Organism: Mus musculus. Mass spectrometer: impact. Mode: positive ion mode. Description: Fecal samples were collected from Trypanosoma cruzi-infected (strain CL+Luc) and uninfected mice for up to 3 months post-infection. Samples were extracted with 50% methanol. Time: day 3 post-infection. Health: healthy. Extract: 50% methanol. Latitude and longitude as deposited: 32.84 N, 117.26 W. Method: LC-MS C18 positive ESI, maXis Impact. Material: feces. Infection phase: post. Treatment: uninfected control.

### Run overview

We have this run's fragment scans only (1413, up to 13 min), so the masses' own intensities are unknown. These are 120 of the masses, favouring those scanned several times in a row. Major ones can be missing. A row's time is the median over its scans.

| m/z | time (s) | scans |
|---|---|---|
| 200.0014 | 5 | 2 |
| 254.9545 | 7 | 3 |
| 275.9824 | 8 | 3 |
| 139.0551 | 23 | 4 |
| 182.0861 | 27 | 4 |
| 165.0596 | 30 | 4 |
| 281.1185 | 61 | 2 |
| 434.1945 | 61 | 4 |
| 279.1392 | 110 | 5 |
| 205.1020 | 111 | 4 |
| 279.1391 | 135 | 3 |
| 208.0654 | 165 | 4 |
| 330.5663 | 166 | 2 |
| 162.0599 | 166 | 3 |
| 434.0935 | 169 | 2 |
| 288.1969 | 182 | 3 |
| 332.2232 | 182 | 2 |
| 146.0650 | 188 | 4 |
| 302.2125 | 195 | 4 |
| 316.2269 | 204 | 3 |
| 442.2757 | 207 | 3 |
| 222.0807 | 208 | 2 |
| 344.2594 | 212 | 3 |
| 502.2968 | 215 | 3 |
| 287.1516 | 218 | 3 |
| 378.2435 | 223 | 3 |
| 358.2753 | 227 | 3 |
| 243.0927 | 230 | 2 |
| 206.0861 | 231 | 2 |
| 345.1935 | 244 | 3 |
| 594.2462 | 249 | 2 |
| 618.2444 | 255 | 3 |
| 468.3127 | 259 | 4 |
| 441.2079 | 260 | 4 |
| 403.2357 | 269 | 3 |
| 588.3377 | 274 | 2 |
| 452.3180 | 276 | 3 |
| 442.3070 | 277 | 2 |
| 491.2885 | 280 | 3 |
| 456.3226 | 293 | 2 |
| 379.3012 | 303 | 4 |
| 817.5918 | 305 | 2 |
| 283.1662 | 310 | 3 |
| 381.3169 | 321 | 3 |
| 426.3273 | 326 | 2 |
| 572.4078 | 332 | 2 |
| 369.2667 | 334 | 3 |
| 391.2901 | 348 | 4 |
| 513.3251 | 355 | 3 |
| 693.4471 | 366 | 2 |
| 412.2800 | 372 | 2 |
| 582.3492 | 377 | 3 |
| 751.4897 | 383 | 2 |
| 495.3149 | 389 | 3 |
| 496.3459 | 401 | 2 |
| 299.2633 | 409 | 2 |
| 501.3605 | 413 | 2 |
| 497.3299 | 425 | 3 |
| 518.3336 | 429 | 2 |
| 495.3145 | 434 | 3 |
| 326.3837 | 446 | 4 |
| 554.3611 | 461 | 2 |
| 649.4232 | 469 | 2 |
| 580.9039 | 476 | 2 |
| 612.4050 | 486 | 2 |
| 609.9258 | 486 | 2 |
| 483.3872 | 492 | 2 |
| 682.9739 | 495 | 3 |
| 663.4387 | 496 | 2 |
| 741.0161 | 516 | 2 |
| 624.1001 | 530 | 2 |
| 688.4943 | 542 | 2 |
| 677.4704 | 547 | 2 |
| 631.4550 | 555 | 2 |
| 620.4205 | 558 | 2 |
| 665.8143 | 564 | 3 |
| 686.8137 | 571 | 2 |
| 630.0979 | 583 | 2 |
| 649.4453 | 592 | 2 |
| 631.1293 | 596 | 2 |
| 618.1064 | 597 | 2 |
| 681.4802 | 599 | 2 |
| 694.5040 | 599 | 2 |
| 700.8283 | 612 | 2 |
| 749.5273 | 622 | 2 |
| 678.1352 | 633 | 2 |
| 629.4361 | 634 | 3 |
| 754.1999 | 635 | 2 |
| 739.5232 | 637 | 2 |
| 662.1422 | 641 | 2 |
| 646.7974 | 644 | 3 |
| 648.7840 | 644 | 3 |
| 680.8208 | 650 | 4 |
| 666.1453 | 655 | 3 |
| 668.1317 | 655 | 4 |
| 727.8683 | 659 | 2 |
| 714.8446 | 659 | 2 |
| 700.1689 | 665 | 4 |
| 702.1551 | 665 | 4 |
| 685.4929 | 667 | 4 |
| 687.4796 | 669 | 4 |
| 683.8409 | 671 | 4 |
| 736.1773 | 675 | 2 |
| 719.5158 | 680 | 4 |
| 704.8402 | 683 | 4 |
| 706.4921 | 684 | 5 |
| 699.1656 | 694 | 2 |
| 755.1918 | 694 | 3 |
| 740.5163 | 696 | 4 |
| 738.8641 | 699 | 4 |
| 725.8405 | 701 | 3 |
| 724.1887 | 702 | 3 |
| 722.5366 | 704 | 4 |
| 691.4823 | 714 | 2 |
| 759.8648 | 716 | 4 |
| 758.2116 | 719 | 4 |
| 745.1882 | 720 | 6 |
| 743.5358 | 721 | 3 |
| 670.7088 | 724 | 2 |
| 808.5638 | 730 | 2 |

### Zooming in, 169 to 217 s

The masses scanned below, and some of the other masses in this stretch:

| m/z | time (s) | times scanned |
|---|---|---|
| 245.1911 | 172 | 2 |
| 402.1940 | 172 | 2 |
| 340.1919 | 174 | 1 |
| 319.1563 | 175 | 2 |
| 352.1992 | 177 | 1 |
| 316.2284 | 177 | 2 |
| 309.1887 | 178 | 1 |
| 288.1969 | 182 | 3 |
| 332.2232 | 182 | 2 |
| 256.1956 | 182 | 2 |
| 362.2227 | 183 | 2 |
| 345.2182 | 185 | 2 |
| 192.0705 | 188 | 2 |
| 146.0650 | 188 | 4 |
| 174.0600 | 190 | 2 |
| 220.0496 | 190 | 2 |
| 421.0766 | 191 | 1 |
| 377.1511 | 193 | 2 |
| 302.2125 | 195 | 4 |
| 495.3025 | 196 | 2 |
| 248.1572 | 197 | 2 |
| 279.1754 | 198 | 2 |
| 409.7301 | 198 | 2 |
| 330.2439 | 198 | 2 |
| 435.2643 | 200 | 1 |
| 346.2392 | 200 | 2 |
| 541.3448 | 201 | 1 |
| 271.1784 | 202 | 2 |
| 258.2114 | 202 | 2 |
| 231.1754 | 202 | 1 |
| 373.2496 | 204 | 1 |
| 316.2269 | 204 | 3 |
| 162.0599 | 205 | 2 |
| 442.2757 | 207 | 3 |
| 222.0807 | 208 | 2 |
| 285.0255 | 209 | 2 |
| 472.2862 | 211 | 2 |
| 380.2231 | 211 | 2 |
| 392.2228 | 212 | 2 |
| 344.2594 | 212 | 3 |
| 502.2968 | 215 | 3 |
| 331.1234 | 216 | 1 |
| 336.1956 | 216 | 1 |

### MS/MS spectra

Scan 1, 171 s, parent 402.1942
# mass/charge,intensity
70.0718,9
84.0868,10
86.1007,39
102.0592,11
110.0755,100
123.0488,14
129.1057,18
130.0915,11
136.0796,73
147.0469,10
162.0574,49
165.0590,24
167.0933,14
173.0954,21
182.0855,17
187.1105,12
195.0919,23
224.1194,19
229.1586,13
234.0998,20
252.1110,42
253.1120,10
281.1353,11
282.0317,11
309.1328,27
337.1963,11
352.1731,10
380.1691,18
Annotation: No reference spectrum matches. No formula scored well.

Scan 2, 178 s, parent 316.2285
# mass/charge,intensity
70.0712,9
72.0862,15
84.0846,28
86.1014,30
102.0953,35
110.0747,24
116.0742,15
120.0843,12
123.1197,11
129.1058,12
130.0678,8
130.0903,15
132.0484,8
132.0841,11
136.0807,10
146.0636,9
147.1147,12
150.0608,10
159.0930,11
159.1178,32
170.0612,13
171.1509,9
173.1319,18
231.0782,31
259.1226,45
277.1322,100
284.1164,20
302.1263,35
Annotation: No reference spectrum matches. No formula scored well.

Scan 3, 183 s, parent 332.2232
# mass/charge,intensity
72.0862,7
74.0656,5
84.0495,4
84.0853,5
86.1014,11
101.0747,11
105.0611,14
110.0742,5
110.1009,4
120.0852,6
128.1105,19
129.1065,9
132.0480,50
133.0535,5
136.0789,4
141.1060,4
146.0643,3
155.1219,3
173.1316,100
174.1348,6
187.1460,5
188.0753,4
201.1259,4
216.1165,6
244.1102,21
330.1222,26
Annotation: Best ion formula, uncertain: C20H30NO3+. The call may need more than this one scan. Some main peaks are unassigned, so the spectrum may be mixed.

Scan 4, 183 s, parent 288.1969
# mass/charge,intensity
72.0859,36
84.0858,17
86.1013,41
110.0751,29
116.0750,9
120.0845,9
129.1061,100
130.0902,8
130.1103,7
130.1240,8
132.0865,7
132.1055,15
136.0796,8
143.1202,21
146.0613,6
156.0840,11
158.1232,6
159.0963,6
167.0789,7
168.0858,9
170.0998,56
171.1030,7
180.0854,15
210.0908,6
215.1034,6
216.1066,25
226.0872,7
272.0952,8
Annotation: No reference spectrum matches. No formula scored well.

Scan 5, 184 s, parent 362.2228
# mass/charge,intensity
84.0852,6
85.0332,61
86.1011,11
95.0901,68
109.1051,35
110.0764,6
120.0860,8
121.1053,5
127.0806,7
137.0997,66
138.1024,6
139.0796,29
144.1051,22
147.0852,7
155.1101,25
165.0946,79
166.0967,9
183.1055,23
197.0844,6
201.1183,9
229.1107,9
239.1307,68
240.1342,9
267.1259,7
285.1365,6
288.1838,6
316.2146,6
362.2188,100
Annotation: Best ion formula, uncertain: C17H32NO7+. Some main peaks are unassigned, so the spectrum may be mixed.

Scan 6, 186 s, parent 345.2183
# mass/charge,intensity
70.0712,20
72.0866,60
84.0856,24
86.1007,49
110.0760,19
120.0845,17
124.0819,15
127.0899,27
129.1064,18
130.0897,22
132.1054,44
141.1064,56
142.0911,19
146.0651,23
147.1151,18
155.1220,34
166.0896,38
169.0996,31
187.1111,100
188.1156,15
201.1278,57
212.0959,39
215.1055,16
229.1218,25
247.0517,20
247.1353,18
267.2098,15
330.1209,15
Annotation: Best ion formula, uncertain: C15H29N4O5+. Some main peaks are unassigned, so the spectrum may be mixed.

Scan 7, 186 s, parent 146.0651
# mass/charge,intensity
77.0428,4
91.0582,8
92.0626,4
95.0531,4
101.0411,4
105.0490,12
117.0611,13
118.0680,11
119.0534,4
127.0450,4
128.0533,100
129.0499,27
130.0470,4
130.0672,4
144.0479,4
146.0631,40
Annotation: Best ion formula, uncertain: C6H12NOS+. A better scan would help confirm this. (p = 0.61).
Fragment ions:
  146.0631 precursor
  128.0533 C6H10NS+ loss of H2O
  118.0680 C5H12NS+ loss of CO
  91.0582 C4H11S+ loss of C2HNO
  77.0428 C3H9S+ loss of C3H3NO

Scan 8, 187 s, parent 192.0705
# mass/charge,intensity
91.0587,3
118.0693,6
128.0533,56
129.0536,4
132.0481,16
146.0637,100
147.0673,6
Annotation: [M+H]+ of C7H13NO3S; best candidate, uncertain: N-acetyl-dl-methionine, CSCCC(NC(C)=O)C(=O)O. (p = 0.52).
Ranked candidates for C7H13NO3S [M+H]+:
  N-acetyl-dl-methionine, CSCCC(NC(C)=O)C(=O)O: 52%
  CC(=O)CNC(CCS)C(=O)O: 5%
  none of these: 43%
Fragment ions:
  146.0637 C6H12NOS+ loss of CH2O2
  132.0481 C5H10NOS+ loss of C2H4O2
  128.0533 C6H10NS+ loss of CH2O2 + H2O
  118.0693 C5H12NS+ loss of C2H2O3

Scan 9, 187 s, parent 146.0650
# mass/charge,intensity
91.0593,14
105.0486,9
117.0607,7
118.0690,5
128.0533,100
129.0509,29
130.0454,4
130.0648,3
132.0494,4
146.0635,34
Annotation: Best ion formula, uncertain: C6H12NOS+. A better scan would help confirm this. (p = 0.62).
Fragment ions:
  146.0635 precursor
  128.0533 C6H10NS+ loss of H2O
  118.0690 C5H12NS+ loss of CO
  91.0593 C4H11S+ loss of C2HNO

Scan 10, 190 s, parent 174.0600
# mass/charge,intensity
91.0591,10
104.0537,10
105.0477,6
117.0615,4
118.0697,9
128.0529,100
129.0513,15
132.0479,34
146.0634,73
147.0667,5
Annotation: Comes out with scan 8, and together they fit one molecule, C7H13NO3S, as [M+H]+ there and [M+H-H2O]+ here. From this scan alone: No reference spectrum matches. Candidate ion formulas, none certain: C7H12NO2S+ 0.87. Top candidate: [M+H]+ of C7H11NO2S. If C7H12NO2S+: peaks explained: 146.0634 C6H12NOS+, 132.0479 C5H10NOS+, 128.0529 C6H10NS+, 118.0697 C5H12NS+, 104.0537 C4H10NS+, 91.0591 C4H11S+.

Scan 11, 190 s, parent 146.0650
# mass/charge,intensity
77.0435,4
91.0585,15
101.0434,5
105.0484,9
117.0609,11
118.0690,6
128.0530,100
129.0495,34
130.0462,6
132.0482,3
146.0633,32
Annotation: Ion C6H12NOS+, likely [M+H]+ of C6H11NOS; structure open. A better scan would help confirm this. (p = 0.71).
Fragment ions:
  146.0633 precursor
  128.0530 C6H10NS+ loss of H2O
  118.0690 C5H12NS+ loss of CO
  101.0434 C5H9S+ loss of CH3NO
  91.0585 C4H11S+ loss of C2HNO

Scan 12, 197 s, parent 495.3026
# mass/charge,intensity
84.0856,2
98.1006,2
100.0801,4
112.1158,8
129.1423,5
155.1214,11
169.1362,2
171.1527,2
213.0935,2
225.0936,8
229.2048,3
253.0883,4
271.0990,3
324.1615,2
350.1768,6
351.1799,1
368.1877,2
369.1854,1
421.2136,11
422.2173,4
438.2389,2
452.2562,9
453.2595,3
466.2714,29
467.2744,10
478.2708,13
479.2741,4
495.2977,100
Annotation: Ion C28H39N4O4+, likely [M+H]+ of C28H38N4O4; structure open. (p = 0.77).
Ranked candidates for C28H38N4O4 [M+H]+:
  O=C1CC2NCCCNCCCCN(CCCN1)C(=O)CCc1ccc(O)c(c1)Oc1ccc2cc1 (in silico): 17%
  none of these: 83%
Fragment ions:
  495.2977 precursor
  478.2708 C28H36N3O4+ loss of NH3
  466.2714 C27H36N3O4+ loss of CH3N
  452.2562 C26H34N3O4+ loss of C2H5N
  438.2389 C25H32N3O4+ loss of C3H7N
  421.2136 C25H29N2O4+ loss of C3H10N2
  368.1877 C22H26NO4+
  350.1768 C22H24NO3+
  324.1615 C20H22NO3+
  253.0883 C16H13O3+
  229.2048 C11H25N4O+
  225.0936 C15H13O2+
  213.0935 C14H13O2+
  169.1362 C9H17N2O+

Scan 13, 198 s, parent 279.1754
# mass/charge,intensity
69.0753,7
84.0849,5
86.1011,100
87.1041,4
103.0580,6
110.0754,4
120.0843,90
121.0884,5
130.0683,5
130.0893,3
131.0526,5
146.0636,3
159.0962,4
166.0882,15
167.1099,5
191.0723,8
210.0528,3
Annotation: Best ion formula, uncertain: C20H23O+. May be an in-source fragment. Some main peaks are unassigned, so the spectrum may be mixed.

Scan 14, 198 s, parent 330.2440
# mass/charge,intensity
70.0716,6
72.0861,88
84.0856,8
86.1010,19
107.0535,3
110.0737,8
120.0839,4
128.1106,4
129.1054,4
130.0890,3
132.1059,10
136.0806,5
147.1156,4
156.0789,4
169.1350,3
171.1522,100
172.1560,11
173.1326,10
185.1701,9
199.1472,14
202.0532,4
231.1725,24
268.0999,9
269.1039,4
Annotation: Best ion formula, uncertain: C16H32N3O4+. Some main peaks are unassigned, so the spectrum may be mixed.

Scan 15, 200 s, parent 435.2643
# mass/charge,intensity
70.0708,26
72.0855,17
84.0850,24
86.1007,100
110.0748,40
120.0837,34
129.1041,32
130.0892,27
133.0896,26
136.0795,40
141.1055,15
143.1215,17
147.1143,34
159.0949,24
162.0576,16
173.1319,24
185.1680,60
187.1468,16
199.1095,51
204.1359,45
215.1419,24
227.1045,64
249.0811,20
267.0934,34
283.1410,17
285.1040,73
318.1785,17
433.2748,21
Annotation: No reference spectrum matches. No formula scored well.

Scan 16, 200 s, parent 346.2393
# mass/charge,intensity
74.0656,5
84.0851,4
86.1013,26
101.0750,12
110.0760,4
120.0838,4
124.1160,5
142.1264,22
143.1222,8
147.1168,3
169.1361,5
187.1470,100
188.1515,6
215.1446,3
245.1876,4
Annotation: Best ion formula, uncertain: C21H32NO3+. A better scan would help confirm this.

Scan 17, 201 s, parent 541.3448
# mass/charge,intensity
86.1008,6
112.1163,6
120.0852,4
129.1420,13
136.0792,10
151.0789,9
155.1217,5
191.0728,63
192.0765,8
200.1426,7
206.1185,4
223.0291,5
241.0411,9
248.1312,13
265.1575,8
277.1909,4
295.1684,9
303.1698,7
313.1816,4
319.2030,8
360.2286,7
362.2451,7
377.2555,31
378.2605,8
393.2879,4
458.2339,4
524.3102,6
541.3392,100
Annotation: Best ion formula, uncertain: C30H45N4O5+. A better scan would help confirm this. (p = 0.65).
Fragment ions:
  541.3392 precursor
  524.3102 C30H42N3O5+ loss of NH3
  393.2879 C21H37N4O3+
  377.2555 C20H33N4O3+
  362.2451 C20H32N3O3+
  360.2286 C20H30N3O3+
  319.2030 C18H27N2O3+
  313.1816 C20H25O3+
  265.1575 C14H21N2O3+
  248.1312 C14H18NO3+
  206.1185 C12H16NO2+
  191.0728 C11H11O3+

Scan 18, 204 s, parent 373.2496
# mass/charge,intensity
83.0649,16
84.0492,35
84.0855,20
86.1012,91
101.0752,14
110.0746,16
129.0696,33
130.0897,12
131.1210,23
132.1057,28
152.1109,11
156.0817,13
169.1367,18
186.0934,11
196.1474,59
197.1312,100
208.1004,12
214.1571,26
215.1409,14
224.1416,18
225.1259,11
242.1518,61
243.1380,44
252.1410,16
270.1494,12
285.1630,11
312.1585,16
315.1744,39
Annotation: Ion C17H33N4O5+, likely [M+H]+ of C17H32N4O5; structure open. (p = 0.87).
Fragment ions:
  242.1518 C11H20N3O3+
  225.1259 C11H17N2O3+
  224.1416 C11H18N3O2+
  215.1409 C10H19N2O3+
  214.1571 C10H20N3O2+
  197.1312 C10H17N2O2+
  186.0934 C12H12NO+
  156.0817 C11H10N+
  129.0696 C10H9+

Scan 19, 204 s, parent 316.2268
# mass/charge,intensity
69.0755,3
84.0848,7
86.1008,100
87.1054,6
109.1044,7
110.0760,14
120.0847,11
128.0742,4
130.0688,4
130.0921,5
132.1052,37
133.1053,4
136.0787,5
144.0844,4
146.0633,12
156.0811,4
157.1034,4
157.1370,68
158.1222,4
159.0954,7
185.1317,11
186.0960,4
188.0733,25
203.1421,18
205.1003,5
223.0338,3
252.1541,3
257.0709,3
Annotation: Best ion formula, uncertain: C15H30N3O4+. A better scan would help confirm this. Some main peaks are unassigned, so the spectrum may be mixed.

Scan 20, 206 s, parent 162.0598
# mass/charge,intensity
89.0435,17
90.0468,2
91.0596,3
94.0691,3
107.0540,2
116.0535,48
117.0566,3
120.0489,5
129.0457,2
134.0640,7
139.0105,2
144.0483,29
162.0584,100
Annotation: Ion C6H12NO2S+, likely [M+H]+ of C6H11NO2S; structure open. (p = 0.72).
Fragment ions:
  162.0584 precursor
  144.0483 C6H10NOS+ loss of H2O
  134.0640 C5H12NOS+ loss of CO
  120.0489 C4H10NOS+ loss of C2H2O
  116.0535 C5H10NS+ loss of CH2O2
  91.0596 C4H11S+ loss of C2HNO2
  89.0435 C4H9S+ loss of C2H3NO2

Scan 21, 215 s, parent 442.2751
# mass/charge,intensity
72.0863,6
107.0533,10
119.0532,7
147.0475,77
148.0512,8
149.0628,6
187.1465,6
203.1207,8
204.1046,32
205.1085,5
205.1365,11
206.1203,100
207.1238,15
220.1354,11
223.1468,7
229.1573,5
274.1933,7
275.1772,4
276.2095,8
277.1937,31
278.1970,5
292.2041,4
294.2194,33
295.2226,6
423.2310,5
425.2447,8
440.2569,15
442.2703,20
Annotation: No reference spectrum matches. Candidate ion formulas, none certain: C22H40N3O4S+ 0.62. Top candidate: [M+H]+ of C22H39N3O4S. If C22H40N3O4S+: assigned ions: 294.2194 C16H28N3O2+, 274.1933 C16H24N3O+, 229.1573 C11H21N2O3+, 220.1354 C13H18NO2+, 187.1465 C9H19N2O2+, 147.0475 C6H11O2S+, 119.0532 C5H11OS+, 107.0533 C4H11OS+.

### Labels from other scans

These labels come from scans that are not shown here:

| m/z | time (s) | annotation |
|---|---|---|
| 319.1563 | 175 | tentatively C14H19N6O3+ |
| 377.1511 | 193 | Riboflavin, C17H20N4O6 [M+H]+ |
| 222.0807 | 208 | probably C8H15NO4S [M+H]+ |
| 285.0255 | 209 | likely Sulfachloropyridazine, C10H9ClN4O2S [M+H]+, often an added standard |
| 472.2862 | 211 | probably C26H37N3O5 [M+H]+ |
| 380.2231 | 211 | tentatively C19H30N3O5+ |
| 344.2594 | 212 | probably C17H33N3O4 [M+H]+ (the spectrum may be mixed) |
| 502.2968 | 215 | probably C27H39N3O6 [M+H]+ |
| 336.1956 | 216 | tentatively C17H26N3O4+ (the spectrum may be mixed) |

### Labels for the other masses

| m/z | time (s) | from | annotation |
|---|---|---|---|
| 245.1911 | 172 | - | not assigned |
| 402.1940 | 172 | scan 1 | not assigned |
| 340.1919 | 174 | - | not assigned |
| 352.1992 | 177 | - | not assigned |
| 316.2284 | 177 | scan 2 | not assigned |
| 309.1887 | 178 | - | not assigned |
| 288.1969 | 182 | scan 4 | not assigned |
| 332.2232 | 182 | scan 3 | tentatively C20H30NO3+ (the spectrum may be mixed) |
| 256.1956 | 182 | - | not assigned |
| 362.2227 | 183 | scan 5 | tentatively C17H32NO7+ (the spectrum may be mixed) |
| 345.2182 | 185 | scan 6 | tentatively C15H29N4O5+ (the spectrum may be mixed) |
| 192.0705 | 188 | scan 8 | tentatively N-acetyl-dl-methionine, C7H13NO3S [M+H]+ |
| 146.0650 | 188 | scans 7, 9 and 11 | probably C6H11NOS [M+H]+ |
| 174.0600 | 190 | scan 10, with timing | probably [M+H-H2O]+ of the molecule that gives 192.0705 (tentatively N-acetyl-dl-methionine) |
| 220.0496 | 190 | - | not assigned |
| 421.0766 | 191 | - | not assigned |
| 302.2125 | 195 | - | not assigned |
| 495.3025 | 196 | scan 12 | probably C28H38N4O4 [M+H]+ |
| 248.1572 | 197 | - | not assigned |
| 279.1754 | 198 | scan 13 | tentatively C20H23O+ (the spectrum may be mixed) |
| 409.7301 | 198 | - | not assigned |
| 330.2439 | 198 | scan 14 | tentatively C16H32N3O4+ (the spectrum may be mixed) |
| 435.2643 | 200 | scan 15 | not assigned |
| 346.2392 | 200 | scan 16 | tentatively C21H32NO3+ |
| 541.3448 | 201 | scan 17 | tentatively C30H45N4O5+ |
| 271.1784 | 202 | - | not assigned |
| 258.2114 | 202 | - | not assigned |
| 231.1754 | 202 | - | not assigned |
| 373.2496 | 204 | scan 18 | probably C17H32N4O5 [M+H]+ |
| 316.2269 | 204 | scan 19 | tentatively C15H30N3O4+ (the spectrum may be mixed) |
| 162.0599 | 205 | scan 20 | probably C6H11NO2S [M+H]+ |
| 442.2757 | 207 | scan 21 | not assigned |
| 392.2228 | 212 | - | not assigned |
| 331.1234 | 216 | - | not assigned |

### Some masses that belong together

- At 188 s, 2 masses probably come from one molecule, tentatively N-acetyl-dl-methionine (C7H13NO3S): 192.0705 [M+H]+ and 174.0600 [M+H-H2O]+.